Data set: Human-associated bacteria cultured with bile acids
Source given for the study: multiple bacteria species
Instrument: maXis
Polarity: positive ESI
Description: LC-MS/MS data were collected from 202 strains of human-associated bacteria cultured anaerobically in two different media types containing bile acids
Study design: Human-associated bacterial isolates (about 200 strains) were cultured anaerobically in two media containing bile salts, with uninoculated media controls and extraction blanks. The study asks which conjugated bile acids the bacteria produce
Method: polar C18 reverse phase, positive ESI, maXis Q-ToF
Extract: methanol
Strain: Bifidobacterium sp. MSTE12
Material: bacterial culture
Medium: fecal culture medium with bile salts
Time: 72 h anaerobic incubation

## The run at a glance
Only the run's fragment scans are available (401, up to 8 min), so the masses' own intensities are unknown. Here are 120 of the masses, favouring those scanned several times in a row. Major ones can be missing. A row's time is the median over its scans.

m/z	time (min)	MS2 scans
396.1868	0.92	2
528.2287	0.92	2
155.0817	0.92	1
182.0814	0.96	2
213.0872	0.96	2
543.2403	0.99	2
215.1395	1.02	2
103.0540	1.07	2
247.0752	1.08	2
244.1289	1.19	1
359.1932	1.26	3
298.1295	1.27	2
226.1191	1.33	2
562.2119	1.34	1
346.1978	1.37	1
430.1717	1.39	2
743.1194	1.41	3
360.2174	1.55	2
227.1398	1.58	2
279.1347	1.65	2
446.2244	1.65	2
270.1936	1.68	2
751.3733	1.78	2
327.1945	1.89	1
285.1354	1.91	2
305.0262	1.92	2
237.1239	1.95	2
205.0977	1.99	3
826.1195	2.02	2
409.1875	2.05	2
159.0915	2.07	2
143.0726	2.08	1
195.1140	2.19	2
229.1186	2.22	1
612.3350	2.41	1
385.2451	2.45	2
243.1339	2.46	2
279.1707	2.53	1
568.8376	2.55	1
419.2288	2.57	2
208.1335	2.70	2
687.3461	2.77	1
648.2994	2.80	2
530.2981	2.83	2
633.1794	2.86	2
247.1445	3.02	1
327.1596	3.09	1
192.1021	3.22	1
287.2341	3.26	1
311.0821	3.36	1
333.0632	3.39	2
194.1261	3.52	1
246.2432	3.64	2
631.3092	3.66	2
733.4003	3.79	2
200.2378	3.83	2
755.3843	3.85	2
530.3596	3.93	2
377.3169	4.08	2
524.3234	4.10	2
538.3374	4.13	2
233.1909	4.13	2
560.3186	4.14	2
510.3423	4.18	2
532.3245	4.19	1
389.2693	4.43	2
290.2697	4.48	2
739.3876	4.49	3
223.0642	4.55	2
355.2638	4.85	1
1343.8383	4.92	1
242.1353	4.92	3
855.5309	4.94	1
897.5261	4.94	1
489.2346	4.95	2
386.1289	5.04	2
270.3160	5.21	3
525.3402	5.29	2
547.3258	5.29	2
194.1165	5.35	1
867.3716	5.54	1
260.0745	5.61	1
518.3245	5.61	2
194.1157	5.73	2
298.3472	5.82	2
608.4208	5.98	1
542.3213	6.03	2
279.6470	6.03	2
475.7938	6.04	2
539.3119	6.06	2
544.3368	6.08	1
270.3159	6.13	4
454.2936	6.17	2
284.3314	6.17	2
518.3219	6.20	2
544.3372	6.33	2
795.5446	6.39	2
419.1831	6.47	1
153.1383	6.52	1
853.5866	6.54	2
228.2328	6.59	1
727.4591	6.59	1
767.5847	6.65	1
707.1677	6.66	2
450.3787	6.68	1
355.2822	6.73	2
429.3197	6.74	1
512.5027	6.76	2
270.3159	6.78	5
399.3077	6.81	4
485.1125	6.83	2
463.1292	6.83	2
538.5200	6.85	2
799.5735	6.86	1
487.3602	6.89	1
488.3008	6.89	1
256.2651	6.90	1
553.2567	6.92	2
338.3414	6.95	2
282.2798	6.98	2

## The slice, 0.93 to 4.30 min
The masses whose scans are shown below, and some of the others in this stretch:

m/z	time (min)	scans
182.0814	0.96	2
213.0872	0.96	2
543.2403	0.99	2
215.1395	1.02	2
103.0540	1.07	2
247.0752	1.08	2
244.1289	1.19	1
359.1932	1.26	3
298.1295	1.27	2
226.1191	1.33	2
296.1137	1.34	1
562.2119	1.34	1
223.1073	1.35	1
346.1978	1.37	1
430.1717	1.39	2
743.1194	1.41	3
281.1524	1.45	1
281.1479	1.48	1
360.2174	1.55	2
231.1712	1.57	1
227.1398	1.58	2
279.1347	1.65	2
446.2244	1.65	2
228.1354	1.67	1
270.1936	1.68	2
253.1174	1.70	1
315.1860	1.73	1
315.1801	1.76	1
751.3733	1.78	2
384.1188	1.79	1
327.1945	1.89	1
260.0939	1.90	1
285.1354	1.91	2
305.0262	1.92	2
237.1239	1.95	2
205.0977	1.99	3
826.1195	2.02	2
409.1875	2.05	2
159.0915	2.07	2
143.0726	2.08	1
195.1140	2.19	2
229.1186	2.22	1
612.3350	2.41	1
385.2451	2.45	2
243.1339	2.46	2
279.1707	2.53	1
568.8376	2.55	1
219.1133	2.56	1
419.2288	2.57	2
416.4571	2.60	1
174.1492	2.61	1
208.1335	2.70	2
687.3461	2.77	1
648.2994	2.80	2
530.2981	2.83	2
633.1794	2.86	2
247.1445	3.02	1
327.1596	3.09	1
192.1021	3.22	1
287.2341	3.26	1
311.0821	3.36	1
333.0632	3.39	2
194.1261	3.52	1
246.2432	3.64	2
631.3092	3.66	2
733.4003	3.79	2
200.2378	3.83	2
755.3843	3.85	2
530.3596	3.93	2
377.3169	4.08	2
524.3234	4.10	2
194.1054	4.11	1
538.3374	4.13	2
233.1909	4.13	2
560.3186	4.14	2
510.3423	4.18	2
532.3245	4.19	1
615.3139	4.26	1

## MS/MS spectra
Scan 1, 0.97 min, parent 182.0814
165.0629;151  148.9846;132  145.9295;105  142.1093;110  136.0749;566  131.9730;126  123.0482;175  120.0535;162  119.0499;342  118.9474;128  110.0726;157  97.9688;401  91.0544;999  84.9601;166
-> Ion formula C9H12NO3+; adduct and structure open. Confidence 1.00.
Fragment ions:
- 136.0749: C8H10NO+ (loss of CH2O2)
- 119.0499: C8H7O+ (loss of CH5NO2)
- 91.0544: C7H7+ (loss of C2H5NO3)

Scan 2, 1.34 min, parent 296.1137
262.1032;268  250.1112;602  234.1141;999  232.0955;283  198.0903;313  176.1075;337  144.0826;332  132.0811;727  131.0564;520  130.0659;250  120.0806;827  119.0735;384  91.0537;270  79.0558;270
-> C14H18NO6+; most likely C14H17NO6 as [M+H]+. No structure assigned.

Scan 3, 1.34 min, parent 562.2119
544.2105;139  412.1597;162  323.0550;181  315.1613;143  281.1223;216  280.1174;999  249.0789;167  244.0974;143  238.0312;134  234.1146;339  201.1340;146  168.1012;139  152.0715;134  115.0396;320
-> Ion formula probably C24H36NO14+. A better scan would help confirm this. Confidence 0.71.
Fragment ions:
- 412.1597: C19H26NO9+
- 315.1613: C22H21NO+•
- 280.1174: C14H18NO5+
- 249.0789: C16H11NO2+•
- 244.0974: C14H14NO3+
- 168.1012: C9H14NO2+
- 152.0715: C8H10NO2+
- 115.0396: C5H7O3+

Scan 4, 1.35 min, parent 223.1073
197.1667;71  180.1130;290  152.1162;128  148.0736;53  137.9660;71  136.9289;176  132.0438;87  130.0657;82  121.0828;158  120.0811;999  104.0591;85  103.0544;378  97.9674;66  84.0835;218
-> Ion formula probably C11H15N2O3+. Confidence 0.68. Likely class: Carboxylic acids and derivatives.
Fragment ions:
- 132.0438: C8H6NO+ (loss of C3H9NO2)
- 130.0657: C9H8N+ (loss of C2H7NO3)
- 120.0811: C8H10N+
- 103.0544: C8H7+

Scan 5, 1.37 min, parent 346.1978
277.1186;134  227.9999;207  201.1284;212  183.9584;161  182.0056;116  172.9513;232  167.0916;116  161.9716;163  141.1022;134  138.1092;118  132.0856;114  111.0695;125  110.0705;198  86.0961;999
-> C15H28N3O6+; most likely C15H27N3O6 as [M+H]+. No structure assigned. A better scan would help confirm this. Confidence 0.86.
Fragment ions:
- 201.1284: C14H17O+
- 167.0916: C6H15O5+
- 141.1022: C7H13N2O+
- 110.0705: C5H8N3+
- 86.0961: C5H12N+

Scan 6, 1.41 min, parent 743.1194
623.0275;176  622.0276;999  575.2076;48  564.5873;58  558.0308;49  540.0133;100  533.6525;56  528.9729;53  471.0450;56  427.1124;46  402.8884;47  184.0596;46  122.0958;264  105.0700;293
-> Small ions: 122.0958 C8H12N+, 105.0700 C8H9+.

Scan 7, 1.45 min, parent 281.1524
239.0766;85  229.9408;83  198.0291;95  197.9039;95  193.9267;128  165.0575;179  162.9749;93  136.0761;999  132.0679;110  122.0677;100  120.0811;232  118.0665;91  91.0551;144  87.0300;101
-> Small ions: 120.0811 C8H10N+, 91.0551 C7H7+. Often a marker: 120.0811 (phenylalanine immonium); isomers are possible.

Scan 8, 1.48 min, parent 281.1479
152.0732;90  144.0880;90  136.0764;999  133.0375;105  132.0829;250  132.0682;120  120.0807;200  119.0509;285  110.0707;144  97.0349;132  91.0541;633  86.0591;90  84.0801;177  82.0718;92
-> C14H21N2O4+; most likely C14H20N2O4 as [M+H]+. No structure assigned. A better scan would help confirm this. Confidence 0.85.
Structure candidates, most likely first:
- 0.04 2-(butylcarbamoylamino)-3-(4-hydroxyphenyl)propanoic acid, CCCCNC(=O)NC(Cc1ccc(O)cc1)C(=O)O as [M+H]+
- 0.03 CCC=CC(=O)NC(Cc1ccc(O)cc1)C(=O)O as [M+NH4]+
- 0.03 Tyrosyl-Valine, CC(C)C(NC(=O)C(N)Cc1ccc(O)cc1)C(=O)O as [M+H]+
- 0.03 CCC(C)NC(=O)NC(Cc1ccc(O)cc1)C(=O)O as [M+H]+
- 0.87 not listed
Fragment ions:
- 136.0764: C8H10NO+
- 132.0682: C8H8N2+•
- 120.0807: C8H10N+
- 91.0541: C7H7+
- 86.0591: C4H8NO+
- 84.0801: C5H10N+

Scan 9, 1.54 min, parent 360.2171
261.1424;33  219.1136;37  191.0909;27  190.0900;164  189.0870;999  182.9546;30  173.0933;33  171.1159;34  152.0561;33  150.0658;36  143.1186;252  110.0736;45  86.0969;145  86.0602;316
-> Ion formula probably C21H30NO4+. A better scan would help confirm this. Much of the strong signal is not assigned to this ion.

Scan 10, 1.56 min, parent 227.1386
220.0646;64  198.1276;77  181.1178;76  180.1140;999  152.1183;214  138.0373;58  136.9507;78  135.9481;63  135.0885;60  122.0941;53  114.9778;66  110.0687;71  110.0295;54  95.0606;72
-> Small ions: 95.0606 C5H7N2+. Ranked ion formulas (unconfirmed): C11H19N2O3+, score 0.09.

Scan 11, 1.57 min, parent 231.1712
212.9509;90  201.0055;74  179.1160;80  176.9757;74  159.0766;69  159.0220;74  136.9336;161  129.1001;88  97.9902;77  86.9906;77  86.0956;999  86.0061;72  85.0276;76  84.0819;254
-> C11H23N2O3+; most likely C11H22N2O3 as [M+H]+. No structure assigned. Confidence 0.75. Likely class: Carboxylic acids and derivatives. A better scan would help confirm this.
Fragment ions:
- 159.0766: C6H11N2O3+ (loss of C5H12)
- 86.0956: C5H12N+
- 85.0276: C4H5O2+

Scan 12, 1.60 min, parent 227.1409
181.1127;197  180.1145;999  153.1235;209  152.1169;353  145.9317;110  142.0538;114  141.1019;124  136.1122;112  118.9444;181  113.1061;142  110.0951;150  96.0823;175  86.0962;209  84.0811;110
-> Small ions: 136.1122 C9H14N+, 84.0811 C5H10N+.

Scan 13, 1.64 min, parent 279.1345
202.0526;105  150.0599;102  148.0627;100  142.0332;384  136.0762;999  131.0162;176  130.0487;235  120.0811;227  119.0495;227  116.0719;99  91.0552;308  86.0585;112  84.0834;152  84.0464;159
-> Ion formula C14H19N2O4+; adduct and structure open. A better scan would help confirm this.

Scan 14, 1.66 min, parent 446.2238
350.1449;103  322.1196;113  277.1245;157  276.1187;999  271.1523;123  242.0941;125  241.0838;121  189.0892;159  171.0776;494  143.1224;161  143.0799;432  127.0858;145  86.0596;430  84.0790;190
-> C18H32N5O8+; most likely C18H31N5O8 as [M+H]+. No structure assigned. A better scan would help confirm this. Confidence 0.89.
Fragment ions:
- 350.1449: C15H20N5O5+
- 276.1187: C10H18N3O6+
- 242.0941: C15H14O3+•
- 241.0838: C13H11N3O2+•
- 189.0892: C10H11N3O+•
- 127.0858: C6H11N2O+
- 86.0596: C4H8NO+

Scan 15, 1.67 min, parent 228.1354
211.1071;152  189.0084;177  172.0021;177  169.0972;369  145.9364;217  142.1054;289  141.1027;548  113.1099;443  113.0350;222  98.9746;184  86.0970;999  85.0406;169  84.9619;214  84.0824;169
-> Ion formula C10H18N3O3+; adduct and structure open. A better scan would help confirm this. Much of the strong signal is not assigned to this ion.

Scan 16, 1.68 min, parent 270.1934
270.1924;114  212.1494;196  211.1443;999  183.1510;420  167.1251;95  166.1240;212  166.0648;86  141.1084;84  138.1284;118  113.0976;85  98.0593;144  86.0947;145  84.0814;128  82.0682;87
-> C12H24N5O2+; most likely C12H23N5O2 as [M+H]+. No structure assigned. Confidence 0.91. Likely class: Carboxylic acids and derivatives. A better scan would help confirm this.
Structure candidates for C12H23N5O2 [M+H]+, most likely first:
- 0.31 cyclo(L-Leu-Arg), CC(C)CC1NC(=O)C(CCCNC(=N)N)NC1=O
- 0.06 CCC(C)C1NC(=O)C(CCCNC(=N)N)NC1=O (in silico)
- 0.63 not listed
Fragment ions:
- 270.1924: precursor
- 211.1443: C11H19N2O2+ (loss of CH5N3)
- 138.1284: C9H16N+
- 98.0593: C5H8NO+
- 84.0814: C5H10N+

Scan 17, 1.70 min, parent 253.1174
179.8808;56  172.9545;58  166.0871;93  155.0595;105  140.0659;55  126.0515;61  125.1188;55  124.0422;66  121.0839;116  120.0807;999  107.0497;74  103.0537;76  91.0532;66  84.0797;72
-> C12H17N2O4+; most likely C12H16N2O4 as [M+H]+. No structure assigned. A better scan would help confirm this. Confidence 0.89.
Fragment ions:
- 166.0871: C9H12NO2+ (loss of C3H5NO2)
- 155.0595: C10H7N2+
- 120.0807: C8H10N+
- 107.0497: C7H7O+
- 103.0537: C8H7+

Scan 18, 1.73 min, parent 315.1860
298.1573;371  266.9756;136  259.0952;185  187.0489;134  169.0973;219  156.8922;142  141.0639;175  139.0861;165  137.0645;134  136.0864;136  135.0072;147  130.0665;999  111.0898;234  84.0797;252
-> Small ions: 136.0864 C7H10N3+.

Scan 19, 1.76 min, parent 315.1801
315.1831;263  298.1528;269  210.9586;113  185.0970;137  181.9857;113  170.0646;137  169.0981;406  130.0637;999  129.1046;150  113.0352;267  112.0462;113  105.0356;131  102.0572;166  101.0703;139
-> Ion formula probably C17H23N4O2+. A better scan would help confirm this.

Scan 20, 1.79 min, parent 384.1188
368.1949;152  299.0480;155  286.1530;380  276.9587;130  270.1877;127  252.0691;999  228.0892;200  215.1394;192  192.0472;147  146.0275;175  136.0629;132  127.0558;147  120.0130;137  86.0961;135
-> Small ions: 86.0961 C5H12N+.

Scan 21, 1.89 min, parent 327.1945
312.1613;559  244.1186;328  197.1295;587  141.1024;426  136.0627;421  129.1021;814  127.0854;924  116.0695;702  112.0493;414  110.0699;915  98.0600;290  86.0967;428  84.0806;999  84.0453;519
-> Small ions: 141.1024 C7H13N2O+, 86.0967 C5H12N+, 84.0806 C5H10N+, 84.0453 C4H6NO+. Often a marker: 86.0967 (leucine or isoleucine immonium), 84.0806 (lysine or pipecolate immonium), 84.0453 (glutamate or glutamine fragment); isomers are possible.

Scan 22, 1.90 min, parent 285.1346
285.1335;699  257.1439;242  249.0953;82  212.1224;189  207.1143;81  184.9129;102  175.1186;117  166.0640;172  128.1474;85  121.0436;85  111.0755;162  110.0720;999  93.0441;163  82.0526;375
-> [M+H]+ of C15H16N4O2; a weak lead is CYCLO(-HIS-PHE), O=C1NC(Cc2cnc[nH]2)C(=O)NC1Cc1ccccc1 or something close to it. Confidence 0.50.
Fragment ions:
- 285.1335: precursor
- 110.0720: C5H8N3+
- 93.0441: C5H5N2+

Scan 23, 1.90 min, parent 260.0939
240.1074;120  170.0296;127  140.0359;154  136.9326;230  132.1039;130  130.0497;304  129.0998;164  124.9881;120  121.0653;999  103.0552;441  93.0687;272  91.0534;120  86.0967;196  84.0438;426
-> Ion formula C11H18NO4S+; adduct and structure open. A better scan would help confirm this.

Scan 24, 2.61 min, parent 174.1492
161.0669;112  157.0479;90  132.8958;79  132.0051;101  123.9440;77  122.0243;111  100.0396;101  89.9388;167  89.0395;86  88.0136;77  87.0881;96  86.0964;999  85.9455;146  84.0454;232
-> C9H20NO2+; most likely C9H19NO2 as [M+H]+. No structure assigned. Confidence 0.90.
Fragment ions:
- 86.0964: C5H12N+ (loss of C4H8O2)

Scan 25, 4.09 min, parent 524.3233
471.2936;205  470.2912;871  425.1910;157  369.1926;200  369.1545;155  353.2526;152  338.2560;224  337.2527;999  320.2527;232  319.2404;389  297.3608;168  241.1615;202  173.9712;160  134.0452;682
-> Ion formula C28H46NO8+; adduct and structure open.

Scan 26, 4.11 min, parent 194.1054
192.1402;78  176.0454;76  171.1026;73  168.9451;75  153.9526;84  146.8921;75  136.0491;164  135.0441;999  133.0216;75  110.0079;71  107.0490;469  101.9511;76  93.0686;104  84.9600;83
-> No annotation.

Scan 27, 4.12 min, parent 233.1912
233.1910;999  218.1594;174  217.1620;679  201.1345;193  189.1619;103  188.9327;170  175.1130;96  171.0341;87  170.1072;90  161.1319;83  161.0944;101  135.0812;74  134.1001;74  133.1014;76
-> Ion formula C16H25O+; adduct and structure open. A better scan would help confirm this. Much of the strong signal is not assigned to this ion.

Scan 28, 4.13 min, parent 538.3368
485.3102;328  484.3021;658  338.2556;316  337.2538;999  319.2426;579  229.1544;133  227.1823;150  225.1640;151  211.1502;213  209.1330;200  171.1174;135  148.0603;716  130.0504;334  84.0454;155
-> Ion formula C29H48NO8+; adduct and structure open.

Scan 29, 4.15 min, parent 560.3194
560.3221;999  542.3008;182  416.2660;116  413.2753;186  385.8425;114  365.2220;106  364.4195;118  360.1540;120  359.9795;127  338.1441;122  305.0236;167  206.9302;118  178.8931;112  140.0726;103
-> Ion formula C29H47NNaO8+; adduct and structure open. This ion alone may not settle the call.

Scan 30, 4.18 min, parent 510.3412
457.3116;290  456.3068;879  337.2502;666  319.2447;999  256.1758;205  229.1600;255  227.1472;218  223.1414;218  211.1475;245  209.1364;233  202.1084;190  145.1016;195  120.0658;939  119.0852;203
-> Ion formula C28H48NO7+; adduct and structure open.

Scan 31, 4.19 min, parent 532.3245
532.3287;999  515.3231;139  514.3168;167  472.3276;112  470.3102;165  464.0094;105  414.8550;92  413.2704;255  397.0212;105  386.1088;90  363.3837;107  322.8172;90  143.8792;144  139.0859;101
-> Ranked ion formulas (unconfirmed): C28H47NNaO7+, score 0.17; C30H46NO7+, score 0.16.

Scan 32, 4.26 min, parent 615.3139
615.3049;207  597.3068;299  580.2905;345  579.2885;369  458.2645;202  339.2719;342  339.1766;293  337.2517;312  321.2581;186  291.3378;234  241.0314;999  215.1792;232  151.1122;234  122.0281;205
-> Ion formula probably C32H48NaO10+.

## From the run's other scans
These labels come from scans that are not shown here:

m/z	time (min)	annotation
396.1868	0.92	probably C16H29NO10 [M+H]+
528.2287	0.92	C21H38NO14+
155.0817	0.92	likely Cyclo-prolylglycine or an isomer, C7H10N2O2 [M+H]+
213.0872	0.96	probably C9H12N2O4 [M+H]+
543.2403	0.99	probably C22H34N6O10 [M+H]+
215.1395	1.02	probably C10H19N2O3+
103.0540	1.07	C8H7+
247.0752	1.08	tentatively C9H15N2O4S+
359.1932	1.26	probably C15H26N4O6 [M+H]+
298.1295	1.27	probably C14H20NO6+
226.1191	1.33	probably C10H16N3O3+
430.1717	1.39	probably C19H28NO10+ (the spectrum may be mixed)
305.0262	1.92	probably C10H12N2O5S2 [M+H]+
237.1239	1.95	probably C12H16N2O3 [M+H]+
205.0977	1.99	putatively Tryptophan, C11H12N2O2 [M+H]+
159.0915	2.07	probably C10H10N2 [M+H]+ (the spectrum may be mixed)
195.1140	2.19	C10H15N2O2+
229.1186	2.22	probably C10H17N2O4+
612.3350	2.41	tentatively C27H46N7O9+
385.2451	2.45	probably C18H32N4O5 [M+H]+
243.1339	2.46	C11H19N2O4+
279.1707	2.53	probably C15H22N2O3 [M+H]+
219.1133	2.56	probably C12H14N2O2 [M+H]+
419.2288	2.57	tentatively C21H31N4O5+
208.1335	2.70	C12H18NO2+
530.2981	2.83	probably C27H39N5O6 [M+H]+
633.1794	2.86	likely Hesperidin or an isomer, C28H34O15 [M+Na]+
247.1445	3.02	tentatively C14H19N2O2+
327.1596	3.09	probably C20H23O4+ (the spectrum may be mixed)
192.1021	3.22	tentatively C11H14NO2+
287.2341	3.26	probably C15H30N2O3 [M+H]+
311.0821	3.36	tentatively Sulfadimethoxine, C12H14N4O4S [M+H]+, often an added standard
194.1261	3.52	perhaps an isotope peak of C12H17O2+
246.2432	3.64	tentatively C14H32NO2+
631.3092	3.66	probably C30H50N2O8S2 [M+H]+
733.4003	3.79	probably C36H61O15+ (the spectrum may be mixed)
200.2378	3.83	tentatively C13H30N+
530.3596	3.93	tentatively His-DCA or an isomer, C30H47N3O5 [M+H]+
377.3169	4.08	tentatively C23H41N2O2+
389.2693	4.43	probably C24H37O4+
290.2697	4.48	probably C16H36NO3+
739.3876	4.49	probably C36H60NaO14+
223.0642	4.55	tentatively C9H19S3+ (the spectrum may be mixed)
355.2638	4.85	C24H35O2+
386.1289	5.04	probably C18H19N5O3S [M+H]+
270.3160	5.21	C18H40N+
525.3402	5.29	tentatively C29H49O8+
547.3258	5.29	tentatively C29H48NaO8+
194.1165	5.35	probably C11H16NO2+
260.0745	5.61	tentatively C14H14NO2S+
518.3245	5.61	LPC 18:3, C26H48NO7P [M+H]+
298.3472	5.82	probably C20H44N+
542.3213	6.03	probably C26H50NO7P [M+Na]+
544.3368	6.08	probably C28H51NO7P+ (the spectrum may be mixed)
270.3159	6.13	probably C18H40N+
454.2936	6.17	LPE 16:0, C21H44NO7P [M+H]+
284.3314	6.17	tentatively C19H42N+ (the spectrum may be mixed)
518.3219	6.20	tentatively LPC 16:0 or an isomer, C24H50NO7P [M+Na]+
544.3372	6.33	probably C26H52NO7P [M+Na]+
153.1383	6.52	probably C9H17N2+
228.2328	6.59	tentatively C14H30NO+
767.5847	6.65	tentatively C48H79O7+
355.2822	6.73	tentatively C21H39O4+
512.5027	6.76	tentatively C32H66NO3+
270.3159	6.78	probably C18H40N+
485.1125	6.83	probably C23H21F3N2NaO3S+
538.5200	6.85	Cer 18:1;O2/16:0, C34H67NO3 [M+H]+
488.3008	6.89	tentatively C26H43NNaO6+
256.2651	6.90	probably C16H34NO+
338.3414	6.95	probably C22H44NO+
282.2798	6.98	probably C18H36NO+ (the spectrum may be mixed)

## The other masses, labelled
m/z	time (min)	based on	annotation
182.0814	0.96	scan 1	C9H12NO3+
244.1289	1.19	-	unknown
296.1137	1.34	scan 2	probably C14H17NO6 [M+H]+
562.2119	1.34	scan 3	tentatively C24H36NO14+
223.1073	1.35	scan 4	tentatively C11H15N2O3+
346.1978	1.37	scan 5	probably C15H27N3O6 [M+H]+
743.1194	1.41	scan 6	unknown
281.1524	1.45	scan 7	unknown
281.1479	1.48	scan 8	probably C14H20N2O4 [M+H]+
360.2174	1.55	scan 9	tentatively C21H30NO4+ (the spectrum may be mixed)
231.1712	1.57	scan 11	probably C11H22N2O3 [M+H]+
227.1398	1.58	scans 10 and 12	unknown
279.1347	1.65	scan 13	probably C14H19N2O4+
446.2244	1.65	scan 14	probably C18H31N5O8 [M+H]+
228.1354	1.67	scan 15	probably C10H18N3O3+ (the spectrum may be mixed)
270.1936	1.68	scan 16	probably C12H23N5O2 [M+H]+
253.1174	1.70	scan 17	probably C12H16N2O4 [M+H]+
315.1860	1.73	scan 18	unknown
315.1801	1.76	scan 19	tentatively C17H23N4O2+
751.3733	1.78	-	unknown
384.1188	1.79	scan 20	unknown
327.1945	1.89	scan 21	unknown
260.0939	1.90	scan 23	probably C11H18NO4S+
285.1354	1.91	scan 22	tentatively CYCLO(-HIS-PHE) or an isomer, C15H16N4O2 [M+H]+
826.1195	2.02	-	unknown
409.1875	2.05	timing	probably [2M+H]+ of the molecule that gives 205.0977 (putatively Tryptophan)
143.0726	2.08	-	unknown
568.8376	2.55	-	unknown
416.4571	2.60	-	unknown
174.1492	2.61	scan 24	probably C9H19NO2 [M+H]+
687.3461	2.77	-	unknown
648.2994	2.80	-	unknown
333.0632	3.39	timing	probably [M+Na]+ of the molecule that gives 311.0821 (tentatively Sulfadimethoxine), often an added standard
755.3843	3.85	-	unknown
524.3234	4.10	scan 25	probably C28H46NO8+
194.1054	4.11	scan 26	unknown
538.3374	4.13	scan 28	probably C29H48NO8+
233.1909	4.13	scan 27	probably C16H25O+ (the spectrum may be mixed)
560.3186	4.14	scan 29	probably C29H47NNaO8+
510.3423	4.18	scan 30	probably C28H48NO7+
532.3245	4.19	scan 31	unknown
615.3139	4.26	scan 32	tentatively C32H48NaO10+
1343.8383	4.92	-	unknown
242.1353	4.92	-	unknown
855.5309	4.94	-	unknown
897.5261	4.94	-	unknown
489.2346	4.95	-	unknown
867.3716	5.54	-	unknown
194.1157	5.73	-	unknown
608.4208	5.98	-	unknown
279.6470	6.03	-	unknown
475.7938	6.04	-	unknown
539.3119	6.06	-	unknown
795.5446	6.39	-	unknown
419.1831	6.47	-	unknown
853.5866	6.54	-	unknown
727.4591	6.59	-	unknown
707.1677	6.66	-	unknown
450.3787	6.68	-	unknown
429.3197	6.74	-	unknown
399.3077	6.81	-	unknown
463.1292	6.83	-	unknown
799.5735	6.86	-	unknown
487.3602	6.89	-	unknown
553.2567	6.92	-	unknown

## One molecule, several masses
- At 1.99 min, 2 masses probably come from one molecule, putatively Tryptophan (C11H12N2O2): 205.0977 [M+H]+ and 409.1875 [2M+H]+.
- At 3.36 min, 2 masses probably come from one molecule, tentatively Sulfadimethoxine (C12H14N4O4S), often an added standard: 311.0821 [M+H]+ and 333.0632 [M+Na]+.